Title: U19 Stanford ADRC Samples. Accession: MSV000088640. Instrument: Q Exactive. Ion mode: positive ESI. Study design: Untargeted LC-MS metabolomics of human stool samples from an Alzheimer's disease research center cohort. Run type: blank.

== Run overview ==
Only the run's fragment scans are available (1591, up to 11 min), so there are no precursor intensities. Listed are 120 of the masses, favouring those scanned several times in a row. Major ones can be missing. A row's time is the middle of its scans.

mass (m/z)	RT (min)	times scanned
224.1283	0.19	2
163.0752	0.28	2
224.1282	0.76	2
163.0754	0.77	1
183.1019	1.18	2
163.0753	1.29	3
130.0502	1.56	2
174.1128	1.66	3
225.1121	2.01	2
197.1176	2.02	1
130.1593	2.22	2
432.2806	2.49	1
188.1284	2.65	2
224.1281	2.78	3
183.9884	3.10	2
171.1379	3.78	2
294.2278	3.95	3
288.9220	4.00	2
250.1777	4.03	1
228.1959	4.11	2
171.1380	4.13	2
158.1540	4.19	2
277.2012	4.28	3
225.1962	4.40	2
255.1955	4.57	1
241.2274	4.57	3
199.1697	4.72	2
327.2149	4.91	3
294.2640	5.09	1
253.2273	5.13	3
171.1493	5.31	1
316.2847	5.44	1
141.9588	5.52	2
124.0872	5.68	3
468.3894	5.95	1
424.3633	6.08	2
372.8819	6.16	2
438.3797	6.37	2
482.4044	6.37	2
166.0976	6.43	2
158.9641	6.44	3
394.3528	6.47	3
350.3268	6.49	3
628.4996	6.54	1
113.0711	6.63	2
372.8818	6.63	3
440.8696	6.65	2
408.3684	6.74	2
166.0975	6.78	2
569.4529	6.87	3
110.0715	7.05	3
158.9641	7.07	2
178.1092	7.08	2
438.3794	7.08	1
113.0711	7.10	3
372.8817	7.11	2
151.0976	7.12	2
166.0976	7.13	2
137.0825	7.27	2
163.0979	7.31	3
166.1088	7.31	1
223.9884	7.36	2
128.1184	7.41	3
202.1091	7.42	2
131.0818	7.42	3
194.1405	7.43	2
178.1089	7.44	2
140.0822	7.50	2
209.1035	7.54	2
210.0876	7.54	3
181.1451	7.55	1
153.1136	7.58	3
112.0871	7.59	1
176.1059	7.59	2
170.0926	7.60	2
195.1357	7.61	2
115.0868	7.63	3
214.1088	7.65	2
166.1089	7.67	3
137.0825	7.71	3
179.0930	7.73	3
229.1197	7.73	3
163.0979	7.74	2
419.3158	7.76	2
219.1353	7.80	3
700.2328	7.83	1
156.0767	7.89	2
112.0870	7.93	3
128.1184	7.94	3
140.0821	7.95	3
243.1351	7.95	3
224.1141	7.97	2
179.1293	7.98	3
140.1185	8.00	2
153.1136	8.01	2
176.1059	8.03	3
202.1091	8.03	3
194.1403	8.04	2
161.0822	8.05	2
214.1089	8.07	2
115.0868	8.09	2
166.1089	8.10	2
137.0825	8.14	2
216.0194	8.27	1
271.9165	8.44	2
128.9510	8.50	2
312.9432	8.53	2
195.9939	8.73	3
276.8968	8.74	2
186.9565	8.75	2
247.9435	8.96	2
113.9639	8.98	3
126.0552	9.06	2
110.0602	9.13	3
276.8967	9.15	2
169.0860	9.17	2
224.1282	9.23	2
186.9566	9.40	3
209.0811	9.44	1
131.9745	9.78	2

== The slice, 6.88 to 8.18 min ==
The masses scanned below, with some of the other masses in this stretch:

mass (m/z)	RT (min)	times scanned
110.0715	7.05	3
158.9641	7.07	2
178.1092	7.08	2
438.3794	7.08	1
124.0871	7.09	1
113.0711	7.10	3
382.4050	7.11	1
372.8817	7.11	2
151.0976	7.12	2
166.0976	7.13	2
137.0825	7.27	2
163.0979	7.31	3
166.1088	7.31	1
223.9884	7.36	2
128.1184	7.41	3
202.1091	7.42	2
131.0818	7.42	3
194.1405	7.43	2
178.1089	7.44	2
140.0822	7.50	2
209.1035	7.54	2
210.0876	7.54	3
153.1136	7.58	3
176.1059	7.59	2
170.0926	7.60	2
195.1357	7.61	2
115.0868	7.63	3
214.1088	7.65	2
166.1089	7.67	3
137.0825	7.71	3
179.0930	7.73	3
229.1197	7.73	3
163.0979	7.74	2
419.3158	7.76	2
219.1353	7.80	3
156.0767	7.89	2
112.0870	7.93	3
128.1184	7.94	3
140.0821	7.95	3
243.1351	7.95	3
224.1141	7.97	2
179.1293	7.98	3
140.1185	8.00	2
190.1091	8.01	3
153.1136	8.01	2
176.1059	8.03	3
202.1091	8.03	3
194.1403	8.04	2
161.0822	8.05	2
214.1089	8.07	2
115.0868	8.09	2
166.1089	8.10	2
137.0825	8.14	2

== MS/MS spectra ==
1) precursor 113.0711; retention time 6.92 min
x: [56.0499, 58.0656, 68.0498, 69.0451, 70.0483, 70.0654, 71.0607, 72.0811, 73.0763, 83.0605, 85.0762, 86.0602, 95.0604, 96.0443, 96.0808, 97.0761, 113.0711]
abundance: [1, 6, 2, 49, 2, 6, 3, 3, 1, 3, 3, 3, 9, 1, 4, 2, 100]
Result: Ion C5H9N2O+, likely [M+H]+ of C5H8N2O; structure open. Estimated probability 0.85.
Chance of each structure for C5H8N2O [M+H]+:
25% OCCn1ccnc1
75% not listed
Fragment ions:
m/z 113.0711 precursor
m/z 95.0604 C5H7N2+ loss of H2O
m/z 86.0602 C4H8NO+ loss of HCN
m/z 85.0762 C4H9N2+ loss of CO
m/z 83.0605 C4H7N2+ loss of CH2O
m/z 71.0607 C3H7N2+ loss of C2H2O
m/z 70.0654 C4H8N+ loss of HNCO
m/z 69.0451 C3H5N2+ loss of C2H4O
m/z 68.0498 C4H6N+ loss of CH3NO
m/z 58.0656 C3H8N+ loss of C2HNO

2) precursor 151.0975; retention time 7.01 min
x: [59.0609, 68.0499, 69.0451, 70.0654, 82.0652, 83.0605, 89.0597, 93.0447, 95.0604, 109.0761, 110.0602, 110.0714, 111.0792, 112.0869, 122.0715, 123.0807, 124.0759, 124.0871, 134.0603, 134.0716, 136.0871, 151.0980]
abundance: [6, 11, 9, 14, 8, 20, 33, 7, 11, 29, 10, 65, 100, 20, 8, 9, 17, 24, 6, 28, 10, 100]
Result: The ion is C7H11N4+. Estimated probability 0.99.
Fragment ions:
m/z 151.0980 precursor
m/z 134.0716 C7H8N3+ loss of NH3
m/z 124.0871 C6H10N3+ loss of HCN
m/z 122.0715 C6H8N3+ loss of CH3N
m/z 112.0869 C5H10N3+ loss of C2HN
m/z 110.0714 C5H8N3+ loss of C2H3N
m/z 109.0761 C6H9N2+ loss of CH2N2
m/z 95.0604 C5H7N2+ loss of C2H4N2
m/z 93.0447 C5H5N2+ loss of C2H6N2
m/z 83.0605 C4H7N2+ loss of C3H4N2
m/z 82.0652 C5H8N+ loss of C2H3N3
m/z 70.0654 C4H8N+ loss of C3H3N3
m/z 69.0451 C3H5N2+ loss of C4H6N2
m/z 68.0499 C4H6N+ loss of C3H5N3
m/z 59.0609 C2H7N2+ loss of C5H4N2

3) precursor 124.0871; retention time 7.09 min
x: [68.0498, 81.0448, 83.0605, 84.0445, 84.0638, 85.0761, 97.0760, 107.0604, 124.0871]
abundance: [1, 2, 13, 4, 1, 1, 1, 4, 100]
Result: The ion is C6H10N3+. Estimated probability 1.00.
Fragment ions:
m/z 124.0871 precursor
m/z 107.0604 C6H7N2+ loss of NH3
m/z 97.0760 C5H9N2+ loss of HCN
m/z 83.0605 C4H7N2+ loss of C2H3N
m/z 81.0448 C4H5N2+ loss of C2H5N
m/z 68.0498 C4H6N+ loss of C2H4N2

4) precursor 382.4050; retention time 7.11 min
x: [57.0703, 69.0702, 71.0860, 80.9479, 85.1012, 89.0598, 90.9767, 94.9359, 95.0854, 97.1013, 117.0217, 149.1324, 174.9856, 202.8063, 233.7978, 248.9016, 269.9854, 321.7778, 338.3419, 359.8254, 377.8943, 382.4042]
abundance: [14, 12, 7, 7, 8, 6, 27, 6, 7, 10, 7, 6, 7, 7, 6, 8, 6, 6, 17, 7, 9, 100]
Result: Low-mass fragments fit 149.1324 C11H17+, 97.1013 C7H13+, 95.0854 C7H11+, 89.0598 C4H9O2+, 85.1012 C6H13+, 71.0860 C5H11+, 69.0702 C5H9+, 57.0703 C4H9+. Possible markers: 89.0598 (polyethylene glycol unit). No formula scored well. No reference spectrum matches.

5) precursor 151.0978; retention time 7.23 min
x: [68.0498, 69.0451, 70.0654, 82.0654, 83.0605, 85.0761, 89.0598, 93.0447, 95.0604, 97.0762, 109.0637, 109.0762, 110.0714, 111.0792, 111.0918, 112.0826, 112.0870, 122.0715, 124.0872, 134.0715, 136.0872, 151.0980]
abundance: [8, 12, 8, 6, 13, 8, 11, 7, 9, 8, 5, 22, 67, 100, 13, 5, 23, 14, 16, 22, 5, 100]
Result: The ion is C7H11N4+. Estimated probability 0.99.
Fragment ions:
m/z 151.0980 precursor
m/z 134.0715 C7H8N3+ loss of NH3
m/z 124.0872 C6H10N3+ loss of HCN
m/z 122.0715 C6H8N3+ loss of CH3N
m/z 112.0870 C5H10N3+ loss of C2HN
m/z 111.0918 C6H11N2+ loss of CN2
m/z 110.0714 C5H8N3+ loss of C2H3N
m/z 109.0762 C6H9N2+ loss of CH2N2
m/z 97.0762 C5H9N2+ loss of C2H2N2
m/z 95.0604 C5H7N2+ loss of C2H4N2
m/z 93.0447 C5H5N2+ loss of C2H6N2
m/z 85.0761 C4H9N2+ loss of C3H2N2
m/z 83.0605 C4H7N2+ loss of C3H4N2
m/z 82.0654 C5H8N+ loss of C2H3N3
m/z 70.0654 C4H8N+ loss of C3H3N3
m/z 69.0451 C3H5N2+ loss of C4H6N2
m/z 68.0498 C4H6N+ loss of C3H5N3

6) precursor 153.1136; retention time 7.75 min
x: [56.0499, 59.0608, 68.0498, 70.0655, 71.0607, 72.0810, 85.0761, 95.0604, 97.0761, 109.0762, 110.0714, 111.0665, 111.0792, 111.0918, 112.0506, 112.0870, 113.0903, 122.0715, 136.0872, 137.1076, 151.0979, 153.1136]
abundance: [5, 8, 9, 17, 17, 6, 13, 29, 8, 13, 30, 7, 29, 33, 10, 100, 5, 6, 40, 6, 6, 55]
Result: The ion is C7H13N4+. Estimated probability 0.98.
Fragment ions:
m/z 153.1136 precursor
m/z 136.0872 C7H10N3+ loss of NH3
m/z 122.0715 C6H8N3+ loss of CH5N
m/z 112.0870 C5H10N3+ loss of C2H3N
m/z 111.0918 C6H11N2+ loss of CH2N2
m/z 111.0665 C4H7N4+ loss of C3H6
m/z 110.0714 C5H8N3+ loss of C2H5N
m/z 109.0762 C6H9N2+ loss of CH4N2
m/z 97.0761 C5H9N2+ loss of C2H4N2
m/z 95.0604 C5H7N2+ loss of C2H6N2
m/z 85.0761 C4H9N2+ loss of C3H4N2
m/z 72.0810 C4H10N+ loss of C3H3N3
m/z 71.0607 C3H7N2+ loss of C4H6N2
m/z 70.0655 C4H8N+ loss of C3H5N3
m/z 68.0498 C4H6N+ loss of C3H7N3
m/z 59.0608 C2H7N2+ loss of C5H6N2
m/z 56.0499 C3H6N+ loss of C4H7N3

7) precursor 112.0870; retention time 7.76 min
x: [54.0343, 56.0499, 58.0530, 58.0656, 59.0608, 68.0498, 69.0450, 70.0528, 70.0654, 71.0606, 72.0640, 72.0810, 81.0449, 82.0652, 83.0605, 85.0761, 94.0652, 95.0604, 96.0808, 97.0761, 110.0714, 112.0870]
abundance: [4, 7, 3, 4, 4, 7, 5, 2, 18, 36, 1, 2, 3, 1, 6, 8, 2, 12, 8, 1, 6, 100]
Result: The ion is C5H10N3+. Estimated probability 1.00.
Fragment ions:
m/z 112.0870 precursor
m/z 95.0604 C5H7N2+ loss of NH3
m/z 85.0761 C4H9N2+ loss of HCN
m/z 83.0605 C4H7N2+ loss of CH3N
m/z 81.0449 C4H5N2+ loss of CH5N
m/z 72.0810 C4H10N+ loss of CN2
m/z 71.0606 C3H7N2+ loss of C2H3N
m/z 70.0654 C4H8N+ loss of CH2N2
m/z 69.0450 C3H5N2+ loss of C2H5N
m/z 68.0498 C4H6N+ loss of CH4N2
m/z 59.0608 C2H7N2+ loss of C3H3N
m/z 58.0656 C3H8N+ loss of C2H2N2
m/z 56.0499 C3H6N+ loss of C2H4N2
m/z 54.0343 C3H4N+ loss of C2H6N2

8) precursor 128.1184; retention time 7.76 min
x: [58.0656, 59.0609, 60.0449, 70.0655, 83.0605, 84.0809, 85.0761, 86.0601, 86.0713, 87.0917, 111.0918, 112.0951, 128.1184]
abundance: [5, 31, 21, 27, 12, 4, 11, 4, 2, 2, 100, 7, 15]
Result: The ion is C6H14N3+. Estimated probability 1.00.
Chance of each structure for C6H13N3 [M+H]+:
10% 2-(2-methyl-4,5-dihydroimidazol-1-yl)ethanamine, CC1=NCCN1CCN
90% not listed
Fragment ions:
m/z 128.1184 precursor
m/z 111.0918 C6H11N2+ loss of NH3
m/z 85.0761 C4H9N2+ loss of C2H5N
m/z 84.0809 C5H10N+ loss of CH4N2
m/z 83.0605 C4H7N2+ loss of C2H7N
m/z 70.0655 C4H8N+ loss of C2H6N2
m/z 59.0609 C2H7N2+ loss of C4H7N
m/z 58.0656 C3H8N+ loss of C3H6N2

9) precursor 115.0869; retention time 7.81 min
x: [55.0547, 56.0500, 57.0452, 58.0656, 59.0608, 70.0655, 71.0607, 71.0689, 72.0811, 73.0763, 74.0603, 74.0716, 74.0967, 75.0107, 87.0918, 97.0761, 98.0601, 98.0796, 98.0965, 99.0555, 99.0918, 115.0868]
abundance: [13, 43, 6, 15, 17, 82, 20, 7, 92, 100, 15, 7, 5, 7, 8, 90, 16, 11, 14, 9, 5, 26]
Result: Ion C5H11N2O+, likely [M+H]+ of C5H10N2O; structure open. Estimated probability 0.90.
Fragment ions:
m/z 115.0868 precursor
m/z 99.0555 C4H7N2O+ loss of CH4
m/z 98.0601 C5H8NO+ loss of NH3
m/z 97.0761 C5H9N2+ loss of H2O
m/z 87.0918 C4H11N2+ loss of CO
m/z 74.0603 C3H8NO+ loss of C2H3N
m/z 73.0763 C3H9N2+ loss of C2H2O
m/z 72.0811 C4H10N+ loss of HNCO
m/z 71.0607 C3H7N2+ loss of C2H4O
m/z 70.0655 C4H8N+ loss of CH3NO
m/z 59.0608 C2H7N2+ loss of C3H4O
m/z 58.0656 C3H8N+ loss of C2H3NO
m/z 57.0452 C2H5N2+ loss of C3H6O
m/z 56.0500 C3H6N+ loss of C2H5NO
m/z 55.0547 C4H7+ loss of CH4N2O

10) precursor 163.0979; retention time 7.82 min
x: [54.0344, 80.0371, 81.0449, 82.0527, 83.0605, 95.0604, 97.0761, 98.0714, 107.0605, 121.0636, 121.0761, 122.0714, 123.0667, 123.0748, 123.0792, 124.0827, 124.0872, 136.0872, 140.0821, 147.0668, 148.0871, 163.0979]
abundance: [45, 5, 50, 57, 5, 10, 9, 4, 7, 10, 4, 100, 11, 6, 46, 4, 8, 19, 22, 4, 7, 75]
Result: The ion is C8H11N4+. Estimated probability 1.00.
Fragment ions:
m/z 163.0979 precursor
m/z 136.0872 C7H10N3+ loss of HCN
m/z 124.0872 C6H10N3+ loss of C2HN
m/z 123.0792 C6H9N3+•
m/z 123.0667 C5H7N4+ loss of C3H4
m/z 122.0714 C6H8N3+ loss of C2H3N
m/z 121.0761 C7H9N2+ loss of CH2N2
m/z 107.0605 C6H7N2+ loss of C2H4N2
m/z 98.0714 C4H8N3+ loss of C4H3N
m/z 97.0761 C5H9N2+ loss of C3H2N2
m/z 95.0604 C5H7N2+ loss of C3H4N2
m/z 83.0605 C4H7N2+ loss of C4H4N2
m/z 81.0449 C4H5N2+ loss of C4H6N2
m/z 54.0344 C3H4N+

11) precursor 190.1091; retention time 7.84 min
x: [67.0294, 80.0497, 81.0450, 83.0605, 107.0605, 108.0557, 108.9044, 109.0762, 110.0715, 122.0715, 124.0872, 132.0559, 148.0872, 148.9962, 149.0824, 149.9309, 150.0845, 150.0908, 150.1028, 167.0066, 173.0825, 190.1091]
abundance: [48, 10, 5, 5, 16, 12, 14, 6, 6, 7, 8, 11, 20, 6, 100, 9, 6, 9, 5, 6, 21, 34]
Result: The ion is C9H12N5+. Estimated probability 0.99.
Fragment ions:
m/z 190.1091 precursor
m/z 173.0825 C9H9N4+ loss of NH3
m/z 150.1028 C8H12N3+ loss of CN2
m/z 149.0824 C7H9N4+ loss of C2H3N
m/z 148.0872 C8H10N3+ loss of CH2N2
m/z 132.0559 C7H6N3+ loss of C2H6N2
m/z 124.0872 C6H10N3+ loss of C3H2N2
m/z 122.0715 C6H8N3+ loss of C3H4N2
m/z 110.0715 C5H8N3+ loss of C4H4N2
m/z 109.0762 C6H9N2+ loss of C3H3N3
m/z 108.0557 C5H6N3+ loss of C4H6N2
m/z 107.0605 C6H7N2+ loss of C3H5N3
m/z 83.0605 C4H7N2+
m/z 81.0450 C4H5N2+
m/z 80.0497 C5H6N+
m/z 67.0294 C3H3N2+

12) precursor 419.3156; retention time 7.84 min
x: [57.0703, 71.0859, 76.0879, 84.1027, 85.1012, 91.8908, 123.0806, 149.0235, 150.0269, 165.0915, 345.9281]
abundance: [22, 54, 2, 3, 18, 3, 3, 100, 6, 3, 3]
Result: Formula only (level 4): C26H42O4, [M+H]+.
Fragment ions:
m/z 149.0235 C8H5O3+
m/z 85.1012 C6H13+
m/z 71.0859 C5H11+
m/z 57.0703 C4H9+

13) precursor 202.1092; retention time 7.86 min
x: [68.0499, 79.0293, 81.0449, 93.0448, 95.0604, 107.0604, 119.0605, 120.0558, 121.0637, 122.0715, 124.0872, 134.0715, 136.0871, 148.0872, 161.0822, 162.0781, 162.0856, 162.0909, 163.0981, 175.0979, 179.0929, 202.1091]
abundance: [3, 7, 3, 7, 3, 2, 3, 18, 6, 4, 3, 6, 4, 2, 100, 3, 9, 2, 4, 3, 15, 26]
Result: The ion is C10H12N5+. Estimated probability 0.99.
Fragment ions:
m/z 202.1091 precursor
m/z 163.0981 C8H11N4+ loss of C2HN
m/z 161.0822 C8H9N4+ loss of C2H3N
m/z 134.0715 C7H8N3+ loss of C3H4N2
m/z 120.0558 C6H6N3+ loss of C4H6N2
m/z 93.0448 C5H5N2+
m/z 79.0293 C4H3N2+

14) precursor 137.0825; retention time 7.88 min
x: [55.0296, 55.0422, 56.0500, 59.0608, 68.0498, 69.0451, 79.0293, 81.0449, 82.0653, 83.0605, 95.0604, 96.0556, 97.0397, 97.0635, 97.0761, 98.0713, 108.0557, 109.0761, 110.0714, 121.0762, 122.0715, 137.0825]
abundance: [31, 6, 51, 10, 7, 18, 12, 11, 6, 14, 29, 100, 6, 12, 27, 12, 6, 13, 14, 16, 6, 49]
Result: The ion is C6H9N4+. Estimated probability 0.96.
Fragment ions:
m/z 137.0825 precursor
m/z 110.0714 C5H8N3+ loss of HCN
m/z 108.0557 C5H6N3+ loss of CH3N
m/z 98.0713 C4H8N3+ loss of C2HN
m/z 97.0761 C5H9N2+ loss of CN2
m/z 96.0556 C4H6N3+ loss of C2H3N
m/z 95.0604 C5H7N2+ loss of CH2N2
m/z 83.0605 C4H7N2+ loss of C2H2N2
m/z 82.0653 C5H8N+ loss of CHN3
m/z 81.0449 C4H5N2+ loss of C2H4N2
m/z 79.0293 C4H3N2+ loss of C2H6N2
m/z 69.0451 C3H5N2+ loss of C3H4N2
m/z 68.0498 C4H6N+ loss of C2H3N3
m/z 59.0608 C2H7N2+ loss of C4H2N2
m/z 56.0500 C3H6N+ loss of C3H3N3
m/z 55.0296 C2H3N2+ loss of C4H6N2

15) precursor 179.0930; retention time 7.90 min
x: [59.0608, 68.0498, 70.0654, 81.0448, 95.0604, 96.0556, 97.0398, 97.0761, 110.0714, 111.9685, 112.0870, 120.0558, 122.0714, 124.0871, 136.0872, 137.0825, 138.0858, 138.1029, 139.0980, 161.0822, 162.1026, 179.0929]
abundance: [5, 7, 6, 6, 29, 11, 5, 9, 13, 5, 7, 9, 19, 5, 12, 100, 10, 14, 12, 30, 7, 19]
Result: The ion is C8H11N4O+. Estimated probability 0.98.
Fragment ions:
m/z 179.0929 precursor
m/z 161.0822 C8H9N4+ loss of H2O
m/z 137.0825 C6H9N4+ loss of C2H2O
m/z 136.0872 C7H10N3+ loss of HNCO
m/z 124.0871 C6H10N3+ loss of C2HNO
m/z 122.0714 C6H8N3+ loss of C2H3NO
m/z 120.0558 C6H6N3+ loss of C2H5NO
m/z 112.0870 C5H10N3+ loss of C3HNO
m/z 110.0714 C5H8N3+ loss of C3H3NO
m/z 97.0761 C5H9N2+ loss of C3H2N2O
m/z 97.0398 C4H5N2O+ loss of C4H6N2
m/z 96.0556 C4H6N3+ loss of C4H5NO
m/z 95.0604 C5H7N2+ loss of C3H4N2O
m/z 81.0448 C4H5N2+ loss of C4H6N2O
m/z 70.0654 C4H8N+
m/z 68.0498 C4H6N+
m/z 59.0608 C2H7N2+

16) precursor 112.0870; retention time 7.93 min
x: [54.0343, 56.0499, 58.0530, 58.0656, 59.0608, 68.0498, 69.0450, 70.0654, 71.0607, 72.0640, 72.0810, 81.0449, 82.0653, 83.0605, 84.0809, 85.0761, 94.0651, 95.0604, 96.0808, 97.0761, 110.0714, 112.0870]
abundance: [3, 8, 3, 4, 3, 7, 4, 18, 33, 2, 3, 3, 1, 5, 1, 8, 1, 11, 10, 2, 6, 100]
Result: The ion is C5H10N3+. Estimated probability 1.00.
Fragment ions:
m/z 112.0870 precursor
m/z 95.0604 C5H7N2+ loss of NH3
m/z 85.0761 C4H9N2+ loss of HCN
m/z 83.0605 C4H7N2+ loss of CH3N
m/z 81.0449 C4H5N2+ loss of CH5N
m/z 72.0810 C4H10N+ loss of CN2
m/z 71.0607 C3H7N2+ loss of C2H3N
m/z 70.0654 C4H8N+ loss of CH2N2
m/z 69.0450 C3H5N2+ loss of C2H5N
m/z 68.0498 C4H6N+ loss of CH4N2
m/z 59.0608 C2H7N2+ loss of C3H3N
m/z 58.0656 C3H8N+ loss of C2H2N2
m/z 56.0499 C3H6N+ loss of C2H4N2
m/z 54.0343 C3H4N+ loss of C2H6N2

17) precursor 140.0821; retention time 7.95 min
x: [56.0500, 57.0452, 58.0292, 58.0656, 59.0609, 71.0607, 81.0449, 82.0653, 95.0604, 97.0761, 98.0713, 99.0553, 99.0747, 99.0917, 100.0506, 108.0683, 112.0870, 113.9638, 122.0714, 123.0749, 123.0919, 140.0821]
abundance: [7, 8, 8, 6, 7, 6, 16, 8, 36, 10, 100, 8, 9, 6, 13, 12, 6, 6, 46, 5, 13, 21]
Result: Ion C6H10N3O+, likely [M+H]+ of C6H9N3O; structure open. Estimated probability 0.83.
Fragment ions:
m/z 140.0821 precursor
m/z 122.0714 C6H8N3+ loss of H2O
m/z 112.0870 C5H10N3+ loss of CO
m/z 100.0506 C3H6N3O+ loss of C3H4
m/z 99.0553 C4H7N2O+ loss of C2H3N
m/z 98.0713 C4H8N3+ loss of C2H2O
m/z 97.0761 C5H9N2+ loss of HNCO
m/z 95.0604 C5H7N2+ loss of CH3NO
m/z 82.0653 C5H8N+ loss of CH2N2O
m/z 81.0449 C4H5N2+ loss of C2H5NO
m/z 71.0607 C3H7N2+ loss of C3H3NO
m/z 59.0609 C2H7N2+ loss of C4H3NO
m/z 58.0656 C3H8N+ loss of C3H2N2O
m/z 58.0292 C2H4NO+ loss of C4H6N2
m/z 57.0452 C2H5N2+ loss of C4H5NO
m/z 56.0500 C3H6N+ loss of C3H4N2O

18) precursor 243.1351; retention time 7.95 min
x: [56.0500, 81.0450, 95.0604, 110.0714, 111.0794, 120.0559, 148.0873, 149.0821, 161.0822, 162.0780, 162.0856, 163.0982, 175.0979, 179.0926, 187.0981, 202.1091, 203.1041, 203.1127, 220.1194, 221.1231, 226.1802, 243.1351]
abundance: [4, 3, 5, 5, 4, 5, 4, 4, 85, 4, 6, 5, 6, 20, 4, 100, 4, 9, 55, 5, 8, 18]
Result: The ion is C12H15N6+. Another ion of the same compound would help confirm this. Estimated probability 0.95.
Fragment ions:
m/z 243.1351 precursor
m/z 202.1091 C10H12N5+ loss of C2H3N
m/z 175.0979 C9H11N4+ loss of C3H4N2
m/z 163.0982 C8H11N4+ loss of C4H4N2
m/z 161.0822 C8H9N4+ loss of C4H6N2
m/z 120.0559 C6H6N3+
m/z 110.0714 C5H8N3+
m/z 95.0604 C5H7N2+
m/z 56.0500 C3H6N+

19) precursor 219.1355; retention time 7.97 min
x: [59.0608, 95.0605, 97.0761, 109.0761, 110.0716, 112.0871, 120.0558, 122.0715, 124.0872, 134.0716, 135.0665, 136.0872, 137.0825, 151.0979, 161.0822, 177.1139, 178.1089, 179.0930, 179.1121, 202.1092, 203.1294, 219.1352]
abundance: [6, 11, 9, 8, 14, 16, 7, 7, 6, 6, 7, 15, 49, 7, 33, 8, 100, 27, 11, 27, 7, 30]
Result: The ion is C10H15N6+. Estimated probability 0.97.
Fragment ions:
m/z 219.1352 precursor
m/z 202.1092 C10H12N5+ loss of NH3
m/z 178.1089 C8H12N5+ loss of C2H3N
m/z 161.0822 C8H9N4+ loss of C2H6N2
m/z 151.0979 C7H11N4+ loss of C3H4N2
m/z 137.0825 C6H9N4+ loss of C4H6N2
m/z 136.0872 C7H10N3+ loss of C3H5N3
m/z 135.0665 C6H7N4+ loss of C4H8N2
m/z 134.0716 C7H8N3+ loss of C3H7N3
m/z 124.0872 C6H10N3+ loss of C4H5N3
m/z 122.0715 C6H8N3+ loss of C4H7N3
m/z 120.0558 C6H6N3+ loss of C4H9N3
m/z 112.0871 C5H10N3+
m/z 110.0716 C5H8N3+
m/z 109.0761 C6H9N2+
m/z 97.0761 C5H9N2+
m/z 95.0605 C5H7N2+
m/z 59.0608 C2H7N2+

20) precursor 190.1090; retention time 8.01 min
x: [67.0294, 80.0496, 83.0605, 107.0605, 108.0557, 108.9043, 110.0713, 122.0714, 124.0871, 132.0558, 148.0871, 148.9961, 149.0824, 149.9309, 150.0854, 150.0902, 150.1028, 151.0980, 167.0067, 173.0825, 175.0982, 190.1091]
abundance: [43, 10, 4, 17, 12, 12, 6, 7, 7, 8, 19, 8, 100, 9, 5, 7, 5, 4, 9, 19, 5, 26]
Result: The ion is C9H12N5+. Estimated probability 0.99.
Fragment ions:
m/z 190.1091 precursor
m/z 173.0825 C9H9N4+ loss of NH3
m/z 151.0980 C7H11N4+ loss of C2HN
m/z 150.1028 C8H12N3+ loss of CN2
m/z 149.0824 C7H9N4+ loss of C2H3N
m/z 148.0871 C8H10N3+ loss of CH2N2
m/z 132.0558 C7H6N3+ loss of C2H6N2
m/z 124.0871 C6H10N3+ loss of C3H2N2
m/z 122.0714 C6H8N3+ loss of C3H4N2
m/z 110.0713 C5H8N3+ loss of C4H4N2
m/z 108.0557 C5H6N3+ loss of C4H6N2
m/z 107.0605 C6H7N2+ loss of C3H5N3
m/z 83.0605 C4H7N2+
m/z 80.0496 C5H6N+
m/z 67.0294 C3H3N2+

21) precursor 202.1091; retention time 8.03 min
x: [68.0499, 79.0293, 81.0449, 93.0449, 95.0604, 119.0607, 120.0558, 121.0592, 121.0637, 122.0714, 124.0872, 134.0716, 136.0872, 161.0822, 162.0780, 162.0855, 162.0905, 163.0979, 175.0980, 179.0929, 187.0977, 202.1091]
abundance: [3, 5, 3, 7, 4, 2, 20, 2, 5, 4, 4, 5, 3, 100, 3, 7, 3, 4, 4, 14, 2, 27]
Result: The ion is C10H12N5+. Estimated probability 0.99.
Fragment ions:
m/z 202.1091 precursor
m/z 163.0979 C8H11N4+ loss of C2HN
m/z 161.0822 C8H9N4+ loss of C2H3N
m/z 134.0716 C7H8N3+ loss of C3H4N2
m/z 120.0558 C6H6N3+ loss of C4H6N2
m/z 93.0449 C5H5N2+
m/z 79.0293 C4H3N2+

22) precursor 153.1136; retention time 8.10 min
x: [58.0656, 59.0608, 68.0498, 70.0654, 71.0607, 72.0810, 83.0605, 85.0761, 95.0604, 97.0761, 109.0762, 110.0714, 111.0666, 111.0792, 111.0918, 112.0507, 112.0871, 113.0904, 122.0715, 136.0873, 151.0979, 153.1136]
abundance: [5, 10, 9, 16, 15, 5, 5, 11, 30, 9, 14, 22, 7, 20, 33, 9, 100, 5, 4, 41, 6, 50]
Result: The ion is C7H13N4+. Estimated probability 0.99.
Fragment ions:
m/z 153.1136 precursor
m/z 136.0873 C7H10N3+ loss of NH3
m/z 122.0715 C6H8N3+ loss of CH5N
m/z 112.0871 C5H10N3+ loss of C2H3N
m/z 111.0918 C6H11N2+ loss of CH2N2
m/z 111.0666 C4H7N4+ loss of C3H6
m/z 110.0714 C5H8N3+ loss of C2H5N
m/z 109.0762 C6H9N2+ loss of CH4N2
m/z 97.0761 C5H9N2+ loss of C2H4N2
m/z 95.0604 C5H7N2+ loss of C2H6N2
m/z 85.0761 C4H9N2+ loss of C3H4N2
m/z 83.0605 C4H7N2+ loss of C3H6N2
m/z 72.0810 C4H10N+ loss of C3H3N3
m/z 71.0607 C3H7N2+ loss of C4H6N2
m/z 70.0654 C4H8N+ loss of C3H5N3
m/z 68.0498 C4H6N+ loss of C3H7N3
m/z 59.0608 C2H7N2+ loss of C5H6N2
m/z 58.0656 C3H8N+ loss of C4H5N3

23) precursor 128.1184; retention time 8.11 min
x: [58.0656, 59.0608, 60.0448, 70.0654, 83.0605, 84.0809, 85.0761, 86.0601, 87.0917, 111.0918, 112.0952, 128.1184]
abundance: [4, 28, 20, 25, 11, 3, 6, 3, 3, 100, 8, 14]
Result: The ion is C6H14N3+. Estimated probability 1.00.
Chance of each structure for C6H13N3 [M+H]+:
10% 2-(2-methyl-4,5-dihydroimidazol-1-yl)ethanamine, CC1=NCCN1CCN
90% not listed
Fragment ions:
m/z 128.1184 precursor
m/z 111.0918 C6H11N2+ loss of NH3
m/z 85.0761 C4H9N2+ loss of C2H5N
m/z 83.0605 C4H7N2+ loss of C2H7N
m/z 70.0654 C4H8N+ loss of C2H6N2
m/z 59.0608 C2H7N2+ loss of C4H7N

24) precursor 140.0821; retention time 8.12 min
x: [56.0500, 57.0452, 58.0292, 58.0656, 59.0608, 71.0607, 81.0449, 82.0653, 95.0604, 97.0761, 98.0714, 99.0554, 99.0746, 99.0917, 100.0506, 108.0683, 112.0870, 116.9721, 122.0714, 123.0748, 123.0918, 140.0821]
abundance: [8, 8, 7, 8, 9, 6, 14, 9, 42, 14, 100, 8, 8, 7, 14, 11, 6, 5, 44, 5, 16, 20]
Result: The ion is C6H10N3O+. Estimated probability 0.99.
Fragment ions:
m/z 140.0821 precursor
m/z 122.0714 C6H8N3+ loss of H2O
m/z 112.0870 C5H10N3+ loss of CO
m/z 100.0506 C3H6N3O+ loss of C3H4
m/z 99.0554 C4H7N2O+ loss of C2H3N
m/z 98.0714 C4H8N3+ loss of C2H2O
m/z 97.0761 C5H9N2+ loss of HNCO
m/z 95.0604 C5H7N2+ loss of CH3NO
m/z 82.0653 C5H8N+ loss of CH2N2O
m/z 81.0449 C4H5N2+ loss of C2H5NO
m/z 71.0607 C3H7N2+ loss of C3H3NO
m/z 59.0608 C2H7N2+ loss of C4H3NO
m/z 58.0656 C3H8N+ loss of C3H2N2O
m/z 58.0292 C2H4NO+ loss of C4H6N2
m/z 57.0452 C2H5N2+ loss of C4H5NO
m/z 56.0500 C3H6N+ loss of C3H4N2O

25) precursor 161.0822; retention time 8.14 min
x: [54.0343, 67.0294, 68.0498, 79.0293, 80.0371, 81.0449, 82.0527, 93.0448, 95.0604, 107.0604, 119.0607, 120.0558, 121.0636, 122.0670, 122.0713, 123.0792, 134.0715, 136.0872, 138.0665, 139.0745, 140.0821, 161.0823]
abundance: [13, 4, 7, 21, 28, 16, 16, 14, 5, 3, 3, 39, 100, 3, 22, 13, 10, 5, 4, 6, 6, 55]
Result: The ion is C8H9N4+. Estimated probability 1.00.
Fragment ions:
m/z 161.0823 precursor
m/z 134.0715 C7H8N3+ loss of HCN
m/z 122.0713 C6H8N3+ loss of C2HN
m/z 121.0636 C6H7N3+•
m/z 120.0558 C6H6N3+ loss of C2H3N
m/z 95.0604 C5H7N2+ loss of C3H2N2
m/z 93.0448 C5H5N2+ loss of C3H4N2
m/z 81.0449 C4H5N2+ loss of C4H4N2
m/z 80.0371 C4H4N2+•
m/z 79.0293 C4H3N2+ loss of C4H6N2
m/z 68.0498 C4H6N+ loss of C4H3N3
m/z 54.0343 C3H4N+

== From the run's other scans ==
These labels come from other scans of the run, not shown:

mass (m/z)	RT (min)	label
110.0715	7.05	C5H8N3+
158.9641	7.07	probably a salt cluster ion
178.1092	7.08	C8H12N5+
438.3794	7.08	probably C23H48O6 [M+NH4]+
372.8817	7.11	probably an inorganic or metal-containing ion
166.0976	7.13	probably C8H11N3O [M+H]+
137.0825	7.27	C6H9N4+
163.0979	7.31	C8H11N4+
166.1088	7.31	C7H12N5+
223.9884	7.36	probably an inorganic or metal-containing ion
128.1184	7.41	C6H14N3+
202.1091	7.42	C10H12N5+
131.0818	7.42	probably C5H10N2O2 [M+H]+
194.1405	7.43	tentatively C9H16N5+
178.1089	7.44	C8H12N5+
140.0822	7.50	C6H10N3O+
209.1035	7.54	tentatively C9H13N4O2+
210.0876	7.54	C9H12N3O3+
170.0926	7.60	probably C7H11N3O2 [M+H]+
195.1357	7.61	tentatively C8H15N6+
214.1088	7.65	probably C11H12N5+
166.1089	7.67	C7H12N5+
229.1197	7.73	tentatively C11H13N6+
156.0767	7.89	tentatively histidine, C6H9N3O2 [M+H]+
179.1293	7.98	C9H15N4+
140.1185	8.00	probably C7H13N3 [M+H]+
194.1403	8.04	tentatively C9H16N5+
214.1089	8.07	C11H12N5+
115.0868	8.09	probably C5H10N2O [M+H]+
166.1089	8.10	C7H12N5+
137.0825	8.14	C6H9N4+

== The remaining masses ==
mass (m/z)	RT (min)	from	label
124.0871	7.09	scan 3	C6H10N3+
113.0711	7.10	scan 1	probably C5H8N2O [M+H]+
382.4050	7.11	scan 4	no label
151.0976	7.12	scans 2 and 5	C7H11N4+
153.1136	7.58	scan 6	C7H13N4+
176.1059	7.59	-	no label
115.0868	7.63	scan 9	probably C5H10N2O [M+H]+
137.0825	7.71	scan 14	C6H9N4+
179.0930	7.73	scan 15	C8H11N4O+
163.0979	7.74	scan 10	C8H11N4+
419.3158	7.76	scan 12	probably C26H42O4 [M+H]+
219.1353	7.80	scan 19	C10H15N6+
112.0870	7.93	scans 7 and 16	C5H10N3+
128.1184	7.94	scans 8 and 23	C6H14N3+
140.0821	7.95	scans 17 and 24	probably C6H9N3O [M+H]+
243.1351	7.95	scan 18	probably C12H15N6+
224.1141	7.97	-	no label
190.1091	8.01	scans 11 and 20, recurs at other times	C9H12N5+ (perhaps background, or a peak's tail)
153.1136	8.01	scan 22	C7H13N4+
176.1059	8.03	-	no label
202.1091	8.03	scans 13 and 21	C10H12N5+
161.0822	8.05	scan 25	C8H9N4+